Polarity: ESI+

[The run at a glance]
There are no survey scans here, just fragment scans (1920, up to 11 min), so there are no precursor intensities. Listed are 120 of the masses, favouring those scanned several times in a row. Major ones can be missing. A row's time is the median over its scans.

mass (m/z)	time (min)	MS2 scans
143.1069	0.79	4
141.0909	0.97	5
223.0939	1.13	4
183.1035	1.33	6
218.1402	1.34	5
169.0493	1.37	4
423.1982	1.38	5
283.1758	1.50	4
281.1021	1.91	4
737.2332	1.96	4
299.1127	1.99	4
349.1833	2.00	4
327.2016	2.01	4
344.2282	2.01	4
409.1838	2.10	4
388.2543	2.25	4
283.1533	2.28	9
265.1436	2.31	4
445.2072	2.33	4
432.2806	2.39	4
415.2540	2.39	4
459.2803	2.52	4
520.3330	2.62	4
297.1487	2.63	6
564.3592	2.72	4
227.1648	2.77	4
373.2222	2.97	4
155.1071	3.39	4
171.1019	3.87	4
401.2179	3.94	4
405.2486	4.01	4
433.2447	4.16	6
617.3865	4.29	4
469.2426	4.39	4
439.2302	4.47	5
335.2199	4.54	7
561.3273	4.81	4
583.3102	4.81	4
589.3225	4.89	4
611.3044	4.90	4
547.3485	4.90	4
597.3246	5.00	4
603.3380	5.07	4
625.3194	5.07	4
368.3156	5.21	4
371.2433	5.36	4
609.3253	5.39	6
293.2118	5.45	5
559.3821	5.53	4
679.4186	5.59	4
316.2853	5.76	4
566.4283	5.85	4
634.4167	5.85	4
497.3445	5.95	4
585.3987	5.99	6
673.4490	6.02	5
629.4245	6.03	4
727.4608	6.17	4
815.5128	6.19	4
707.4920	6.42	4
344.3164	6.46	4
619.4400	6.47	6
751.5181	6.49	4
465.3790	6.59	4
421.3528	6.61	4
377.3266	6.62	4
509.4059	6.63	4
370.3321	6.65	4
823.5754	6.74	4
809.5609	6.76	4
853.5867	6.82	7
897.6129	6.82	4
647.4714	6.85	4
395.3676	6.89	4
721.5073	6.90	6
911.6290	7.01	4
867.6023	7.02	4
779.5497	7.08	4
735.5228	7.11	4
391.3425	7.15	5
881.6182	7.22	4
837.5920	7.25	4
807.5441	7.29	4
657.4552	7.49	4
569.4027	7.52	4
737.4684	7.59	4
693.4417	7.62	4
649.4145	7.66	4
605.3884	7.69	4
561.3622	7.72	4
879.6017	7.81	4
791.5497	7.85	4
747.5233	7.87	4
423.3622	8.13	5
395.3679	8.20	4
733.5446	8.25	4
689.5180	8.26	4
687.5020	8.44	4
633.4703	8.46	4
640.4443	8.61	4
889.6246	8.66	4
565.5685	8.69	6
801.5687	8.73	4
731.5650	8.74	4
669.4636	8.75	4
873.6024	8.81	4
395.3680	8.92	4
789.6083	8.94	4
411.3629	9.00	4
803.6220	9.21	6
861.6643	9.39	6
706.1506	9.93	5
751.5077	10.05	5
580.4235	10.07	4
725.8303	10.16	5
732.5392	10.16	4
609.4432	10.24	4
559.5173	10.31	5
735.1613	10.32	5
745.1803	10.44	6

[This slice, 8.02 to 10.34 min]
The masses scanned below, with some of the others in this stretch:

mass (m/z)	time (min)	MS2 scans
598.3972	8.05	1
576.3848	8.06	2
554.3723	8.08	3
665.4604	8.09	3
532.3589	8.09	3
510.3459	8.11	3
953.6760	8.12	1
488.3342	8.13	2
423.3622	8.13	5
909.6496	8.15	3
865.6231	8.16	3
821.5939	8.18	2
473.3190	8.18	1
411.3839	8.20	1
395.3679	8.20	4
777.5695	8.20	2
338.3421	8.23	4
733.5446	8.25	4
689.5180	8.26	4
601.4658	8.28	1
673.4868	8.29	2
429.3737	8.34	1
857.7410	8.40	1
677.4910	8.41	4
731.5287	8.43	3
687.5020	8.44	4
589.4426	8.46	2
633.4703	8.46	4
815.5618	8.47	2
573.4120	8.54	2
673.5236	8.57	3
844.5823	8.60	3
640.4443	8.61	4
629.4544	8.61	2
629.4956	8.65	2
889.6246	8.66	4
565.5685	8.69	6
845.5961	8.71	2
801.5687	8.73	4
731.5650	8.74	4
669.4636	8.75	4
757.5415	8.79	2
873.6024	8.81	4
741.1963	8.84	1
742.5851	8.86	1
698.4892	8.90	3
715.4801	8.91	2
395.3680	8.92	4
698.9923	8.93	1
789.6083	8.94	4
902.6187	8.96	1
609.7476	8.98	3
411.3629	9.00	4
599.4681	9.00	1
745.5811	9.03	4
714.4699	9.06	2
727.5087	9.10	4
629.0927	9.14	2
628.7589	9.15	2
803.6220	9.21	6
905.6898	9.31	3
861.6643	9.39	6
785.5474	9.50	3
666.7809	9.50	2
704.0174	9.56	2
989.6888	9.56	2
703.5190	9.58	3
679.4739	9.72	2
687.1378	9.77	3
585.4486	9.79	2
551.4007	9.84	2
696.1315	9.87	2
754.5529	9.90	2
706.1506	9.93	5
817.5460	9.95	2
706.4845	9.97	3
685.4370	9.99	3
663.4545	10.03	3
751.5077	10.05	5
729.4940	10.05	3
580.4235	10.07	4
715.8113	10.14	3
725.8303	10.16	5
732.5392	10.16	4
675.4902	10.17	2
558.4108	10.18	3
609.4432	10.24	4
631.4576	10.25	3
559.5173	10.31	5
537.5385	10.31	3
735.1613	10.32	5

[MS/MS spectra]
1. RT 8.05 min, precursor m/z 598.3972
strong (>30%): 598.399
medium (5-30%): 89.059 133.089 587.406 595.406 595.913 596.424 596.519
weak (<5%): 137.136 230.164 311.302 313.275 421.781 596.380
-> By mass alone: 89.059 C4H9O2+. Possible markers: 89.059 (polyethylene glycol unit). Formula: undetermined. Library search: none.

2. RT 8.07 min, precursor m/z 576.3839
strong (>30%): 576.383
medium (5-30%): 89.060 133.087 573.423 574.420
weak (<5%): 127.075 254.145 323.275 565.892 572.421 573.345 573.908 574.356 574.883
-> By mass alone: 89.060 C4H9O2+. Possible markers: 89.060 (polyethylene glycol unit). Formula: undetermined. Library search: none.

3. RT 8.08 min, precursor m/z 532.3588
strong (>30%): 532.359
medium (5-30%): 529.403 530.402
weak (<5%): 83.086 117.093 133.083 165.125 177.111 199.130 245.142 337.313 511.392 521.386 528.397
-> Formula: undetermined. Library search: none.

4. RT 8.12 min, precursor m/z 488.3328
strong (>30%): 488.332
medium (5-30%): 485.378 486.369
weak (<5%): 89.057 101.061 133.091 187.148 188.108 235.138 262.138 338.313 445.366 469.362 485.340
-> Formula: undetermined. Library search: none.

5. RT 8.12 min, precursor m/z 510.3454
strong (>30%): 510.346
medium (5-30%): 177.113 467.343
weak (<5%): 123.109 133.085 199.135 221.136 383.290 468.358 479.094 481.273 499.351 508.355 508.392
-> Ion formula probably C25H54NO5P2+. A better scan would help confirm this.

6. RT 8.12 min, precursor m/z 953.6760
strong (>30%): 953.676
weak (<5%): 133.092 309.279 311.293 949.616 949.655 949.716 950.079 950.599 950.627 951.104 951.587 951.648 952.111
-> Ion formula probably C48H98NaO16+. Another ion of the same compound would help confirm this.

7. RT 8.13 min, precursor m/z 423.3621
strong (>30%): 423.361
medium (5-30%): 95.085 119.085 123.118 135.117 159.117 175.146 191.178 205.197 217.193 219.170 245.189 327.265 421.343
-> Composition C30H47O+; not identified further.

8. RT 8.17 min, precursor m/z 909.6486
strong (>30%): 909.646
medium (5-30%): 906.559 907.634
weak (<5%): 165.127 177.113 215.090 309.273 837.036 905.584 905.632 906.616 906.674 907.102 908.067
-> Ion formula probably C46H94NaO15+. Another ion of the same compound would help confirm this.

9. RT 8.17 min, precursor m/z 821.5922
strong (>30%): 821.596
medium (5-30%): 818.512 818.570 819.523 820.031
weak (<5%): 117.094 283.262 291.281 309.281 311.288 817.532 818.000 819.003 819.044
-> Ion formula probably C42H86NaO13+. Another ion of the same compound would help confirm this.

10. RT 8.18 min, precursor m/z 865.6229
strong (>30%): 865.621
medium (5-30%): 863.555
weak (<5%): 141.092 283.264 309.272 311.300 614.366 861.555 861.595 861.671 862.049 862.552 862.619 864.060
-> Ion formula probably C44H90NaO14+. Another ion of the same compound would help confirm this.

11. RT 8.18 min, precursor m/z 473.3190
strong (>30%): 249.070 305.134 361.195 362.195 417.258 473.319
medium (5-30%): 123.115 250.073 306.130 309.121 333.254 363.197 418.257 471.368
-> Losses from the precursor: C4H8 to 417.258. Formula: undetermined. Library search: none.

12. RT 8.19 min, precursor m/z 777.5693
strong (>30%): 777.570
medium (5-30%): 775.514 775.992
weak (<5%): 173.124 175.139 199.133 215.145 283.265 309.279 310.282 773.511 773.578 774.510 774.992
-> Ion formula probably C40H82NaO12+. Another ion of the same compound would help confirm this.

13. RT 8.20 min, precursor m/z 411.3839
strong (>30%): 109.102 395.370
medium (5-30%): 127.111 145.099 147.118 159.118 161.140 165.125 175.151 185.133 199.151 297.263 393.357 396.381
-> Assigned ions: 159.118 C12H15+, 147.118 C11H15+, 127.111 C8H15O+, 109.102 C8H13+. Ion formula probably C26H51O3+. Confidence 0.62.
Structure candidates for C26H50O3 [M+H]+, most likely first: 4-(oxolan-2-yl)butan-2-yl octadecanoate, CCCCCCCCCCCCCCCCCC(=O)OC(C)CCC1CCCO1 (0.14); 6-(oxiran-2-yl)hexyl octadecanoate, CCCCCCCCCCCCCCCCCC(=O)OCCCCCCC1CO1 (0.05); octyl (Z,12R)-12-hydroxyoctadec-9-enoate, CCCCCCCCOC(=O)CCCCCCCC=CCC(O)CCCCCC (0.04); none of these (0.77)

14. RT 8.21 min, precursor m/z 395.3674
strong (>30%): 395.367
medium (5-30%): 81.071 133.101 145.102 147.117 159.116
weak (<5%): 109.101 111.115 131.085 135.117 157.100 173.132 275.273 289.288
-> Ion formula probably C29H47+. Confidence 0.88.
Structure candidates, most likely first: Ikshusterol, CCC(CCC(C)C1CCC2C3C(O)C=C4CC(O)CCC4(C)C3CCC12C)C(C)C as [M+H-2H2O]+ (0.19); Stigmast-4-ene-3,6-diol, CCC(CCC(C)C1CCC2C3CC(O)C4=CC(O)CCC4(C)C3CCC12C)C(C)C as [M+H-2H2O]+ (0.04); CCC(CCC(C)C1CCC2C3C=CC4=CC=CCC4(C)C3CCC12C)C(C)C as [M+H]+ (0.04); none of these (0.73)

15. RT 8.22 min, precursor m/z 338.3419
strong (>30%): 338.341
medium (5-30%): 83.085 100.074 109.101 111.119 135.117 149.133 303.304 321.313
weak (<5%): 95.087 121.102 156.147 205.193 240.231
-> Composition C22H44NO+; not identified further.

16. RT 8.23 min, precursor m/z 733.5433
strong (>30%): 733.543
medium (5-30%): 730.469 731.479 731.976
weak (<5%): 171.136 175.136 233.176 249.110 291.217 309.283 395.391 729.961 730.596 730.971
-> Composition C38H78NaO11+; not identified further. Another ion of the same compound would help confirm this.

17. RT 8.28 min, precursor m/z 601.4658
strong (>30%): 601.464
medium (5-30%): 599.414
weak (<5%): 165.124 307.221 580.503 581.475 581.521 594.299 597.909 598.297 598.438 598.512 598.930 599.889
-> Ion formula probably C32H66NaO8+. Another ion of the same compound would help confirm this.

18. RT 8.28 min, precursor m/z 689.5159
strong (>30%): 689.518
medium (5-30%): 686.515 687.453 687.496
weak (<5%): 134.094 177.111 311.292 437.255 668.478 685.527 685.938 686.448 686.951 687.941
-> Ion formula probably C36H74NaO10+. Another ion of the same compound would help confirm this.

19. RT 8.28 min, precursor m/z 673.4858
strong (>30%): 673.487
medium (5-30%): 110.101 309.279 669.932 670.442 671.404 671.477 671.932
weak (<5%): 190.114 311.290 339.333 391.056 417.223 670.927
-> Formula: undetermined. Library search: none.

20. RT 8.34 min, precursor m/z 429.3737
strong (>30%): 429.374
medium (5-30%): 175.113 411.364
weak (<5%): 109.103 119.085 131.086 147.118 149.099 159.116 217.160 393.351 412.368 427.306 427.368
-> Losses from the precursor: H2O to 411.364. Ion formula probably C29H49O2+.

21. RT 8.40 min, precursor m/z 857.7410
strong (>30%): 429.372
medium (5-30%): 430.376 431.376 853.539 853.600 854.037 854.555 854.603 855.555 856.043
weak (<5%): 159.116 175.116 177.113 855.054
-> Ion formula probably C58H97O4+. A better scan would help confirm this. Confidence 0.81.

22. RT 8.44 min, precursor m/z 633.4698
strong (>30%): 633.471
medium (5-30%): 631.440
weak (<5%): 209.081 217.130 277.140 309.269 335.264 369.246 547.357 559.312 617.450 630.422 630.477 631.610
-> Ion formula probably C38H65O7+. A better scan would help confirm this.

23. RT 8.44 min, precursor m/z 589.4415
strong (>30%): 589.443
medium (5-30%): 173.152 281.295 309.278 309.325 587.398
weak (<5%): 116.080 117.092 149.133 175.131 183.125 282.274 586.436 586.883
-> By mass alone: 149.133 C11H17+. Formula: undetermined. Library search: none.

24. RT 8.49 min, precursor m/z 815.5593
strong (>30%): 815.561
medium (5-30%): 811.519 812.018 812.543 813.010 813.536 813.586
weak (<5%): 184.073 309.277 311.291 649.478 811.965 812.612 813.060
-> Ion formula probably C42H82NNaO10P+. The selected precursor is its M+1 isotope peak.

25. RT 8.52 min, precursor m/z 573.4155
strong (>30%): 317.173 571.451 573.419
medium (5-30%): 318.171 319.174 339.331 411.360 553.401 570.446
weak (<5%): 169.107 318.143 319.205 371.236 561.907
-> Ion formula probably C35H57O6+. A better scan would help confirm this.

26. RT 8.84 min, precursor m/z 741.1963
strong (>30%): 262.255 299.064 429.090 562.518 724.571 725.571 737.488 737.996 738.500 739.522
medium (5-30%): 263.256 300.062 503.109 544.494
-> Likely siloxane background ion. A better scan would help confirm this. Confidence 0.93.

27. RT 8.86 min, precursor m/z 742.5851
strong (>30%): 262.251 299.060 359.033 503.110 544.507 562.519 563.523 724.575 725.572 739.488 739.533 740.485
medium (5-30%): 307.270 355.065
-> Losses from the precursor: H2O to 724.575. Ion formula probably C42H80NO9+. A better scan would help confirm this.

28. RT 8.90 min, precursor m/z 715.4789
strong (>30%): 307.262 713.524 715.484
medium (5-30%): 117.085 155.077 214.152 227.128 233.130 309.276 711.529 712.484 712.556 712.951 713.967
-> Formula: undetermined. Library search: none.

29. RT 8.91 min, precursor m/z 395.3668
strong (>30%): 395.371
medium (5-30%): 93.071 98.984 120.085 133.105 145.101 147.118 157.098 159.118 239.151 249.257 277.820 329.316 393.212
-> By mass alone: 145.101 C11H13+, 93.071 C7H9+. Formula: undetermined. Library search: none.

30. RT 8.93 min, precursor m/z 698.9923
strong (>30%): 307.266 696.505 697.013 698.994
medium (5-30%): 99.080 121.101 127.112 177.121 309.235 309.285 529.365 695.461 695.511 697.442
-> By mass alone: 127.112 C8H15O+, 121.101 C9H13+. Formula: undetermined. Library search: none.

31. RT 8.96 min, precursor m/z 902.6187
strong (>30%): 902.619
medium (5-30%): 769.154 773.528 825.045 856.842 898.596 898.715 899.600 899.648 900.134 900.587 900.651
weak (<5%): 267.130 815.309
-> Ion formula probably C48H88NO14+.

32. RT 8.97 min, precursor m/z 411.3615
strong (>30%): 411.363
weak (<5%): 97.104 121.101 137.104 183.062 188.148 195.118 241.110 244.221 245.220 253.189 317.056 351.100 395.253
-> Ion formula probably C29H47O+. A better scan would help confirm this.

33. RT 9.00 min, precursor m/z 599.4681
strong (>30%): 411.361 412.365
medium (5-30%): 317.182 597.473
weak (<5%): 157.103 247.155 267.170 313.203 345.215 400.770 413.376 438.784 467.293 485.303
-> Composition C38H63O5+; not identified further. A better scan would help confirm this. Confidence 0.92.

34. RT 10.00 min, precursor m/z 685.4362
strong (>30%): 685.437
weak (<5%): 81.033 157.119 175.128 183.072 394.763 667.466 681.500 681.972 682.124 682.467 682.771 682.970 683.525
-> Composition C42H63NaO4P+; not identified further. Another ion of the same compound would help confirm this.

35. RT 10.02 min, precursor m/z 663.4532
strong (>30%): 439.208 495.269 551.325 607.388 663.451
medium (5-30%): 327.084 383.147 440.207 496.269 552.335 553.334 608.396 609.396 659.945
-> Composition C42H64O4P+; not identified further.

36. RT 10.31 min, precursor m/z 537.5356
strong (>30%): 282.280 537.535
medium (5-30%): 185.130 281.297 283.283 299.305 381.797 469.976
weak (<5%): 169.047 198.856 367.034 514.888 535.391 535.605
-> Tentatively N-[2-(hexadecanoylamino)ethyl]hexadecanamide, CCCCCCCCCCCCCCCC(=O)NCCNC(=O)CCCCCCCCCCCCCCC or a related isomer (C34H68N2O2, [M+H]+). Confidence 0.66. Likely class: Fatty Acyls.

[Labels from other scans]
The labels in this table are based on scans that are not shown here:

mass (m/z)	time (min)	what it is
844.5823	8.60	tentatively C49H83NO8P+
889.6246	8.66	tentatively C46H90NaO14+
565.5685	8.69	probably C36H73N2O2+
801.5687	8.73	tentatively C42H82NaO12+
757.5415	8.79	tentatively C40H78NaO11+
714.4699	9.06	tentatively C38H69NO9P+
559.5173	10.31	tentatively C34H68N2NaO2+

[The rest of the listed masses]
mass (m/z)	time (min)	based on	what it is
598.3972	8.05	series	likely an ethoxylated polymer, in a series with steps of C2H4O
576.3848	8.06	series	likely an ethoxylated polymer, in a series with steps of C2H4O
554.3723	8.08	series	likely an ethoxylated polymer, in a series with steps of C2H4O
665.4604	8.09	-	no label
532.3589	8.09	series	likely an ethoxylated polymer, in a series with steps of C2H4O
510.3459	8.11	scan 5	tentatively C25H54NO5P2+, in a PEG-type series, so probably a contaminant
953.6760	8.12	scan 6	tentatively C48H98NaO16+
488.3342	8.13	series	likely an ethoxylated polymer, in a series with steps of C2H4O
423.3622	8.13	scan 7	probably C30H47O+
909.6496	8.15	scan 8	tentatively C46H94NaO15+
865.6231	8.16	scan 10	tentatively C44H90NaO14+
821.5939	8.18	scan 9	tentatively C42H86NaO13+
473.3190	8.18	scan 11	no label
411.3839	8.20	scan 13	tentatively C26H51O3+
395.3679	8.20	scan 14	tentatively C29H47+
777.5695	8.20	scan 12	tentatively C40H82NaO12+
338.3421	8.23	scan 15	probably C22H44NO+
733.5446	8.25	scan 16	probably C38H78NaO11+
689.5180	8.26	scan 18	tentatively C36H74NaO10+
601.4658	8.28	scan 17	tentatively C32H66NaO8+
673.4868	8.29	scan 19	no label
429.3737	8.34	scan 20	tentatively C29H49O2+
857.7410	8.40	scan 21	tentatively C58H97O4+
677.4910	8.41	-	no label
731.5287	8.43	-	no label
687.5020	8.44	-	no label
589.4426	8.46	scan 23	no label
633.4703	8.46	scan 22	tentatively C38H65O7+
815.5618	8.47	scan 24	perhaps an isotope peak of C42H82NNaO10P+
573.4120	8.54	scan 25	tentatively C35H57O6+
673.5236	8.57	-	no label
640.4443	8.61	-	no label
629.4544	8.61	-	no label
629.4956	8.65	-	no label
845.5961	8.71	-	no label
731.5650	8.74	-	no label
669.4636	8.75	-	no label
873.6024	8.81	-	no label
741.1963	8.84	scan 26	probably a siloxane background ion
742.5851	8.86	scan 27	tentatively C42H80NO9+
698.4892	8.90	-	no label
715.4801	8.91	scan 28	no label
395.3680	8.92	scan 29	no label
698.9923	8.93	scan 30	no label
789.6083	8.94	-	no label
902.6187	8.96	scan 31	tentatively C48H88NO14+
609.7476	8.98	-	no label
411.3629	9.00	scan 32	tentatively C29H47O+
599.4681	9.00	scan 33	probably C38H63O5+
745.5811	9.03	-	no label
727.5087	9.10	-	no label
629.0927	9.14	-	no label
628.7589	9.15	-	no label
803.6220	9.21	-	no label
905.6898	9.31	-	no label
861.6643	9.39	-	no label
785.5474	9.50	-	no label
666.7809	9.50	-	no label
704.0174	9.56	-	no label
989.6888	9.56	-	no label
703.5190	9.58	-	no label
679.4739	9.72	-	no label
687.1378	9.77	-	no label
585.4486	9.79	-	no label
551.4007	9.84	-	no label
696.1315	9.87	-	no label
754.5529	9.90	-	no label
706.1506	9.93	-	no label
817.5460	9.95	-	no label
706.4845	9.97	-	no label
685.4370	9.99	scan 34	probably C42H63NaO4P+
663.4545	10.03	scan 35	probably C42H64O4P+
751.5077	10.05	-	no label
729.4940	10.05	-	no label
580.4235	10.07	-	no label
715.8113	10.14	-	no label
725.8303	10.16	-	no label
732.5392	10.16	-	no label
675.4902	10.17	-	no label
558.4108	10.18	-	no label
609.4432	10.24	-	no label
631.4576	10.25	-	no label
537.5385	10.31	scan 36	tentatively N-[2-(hexadecanoylamino)ethyl]hexadecanamide or an isomer, C34H68N2O2 [M+H]+, usually a lab contaminant
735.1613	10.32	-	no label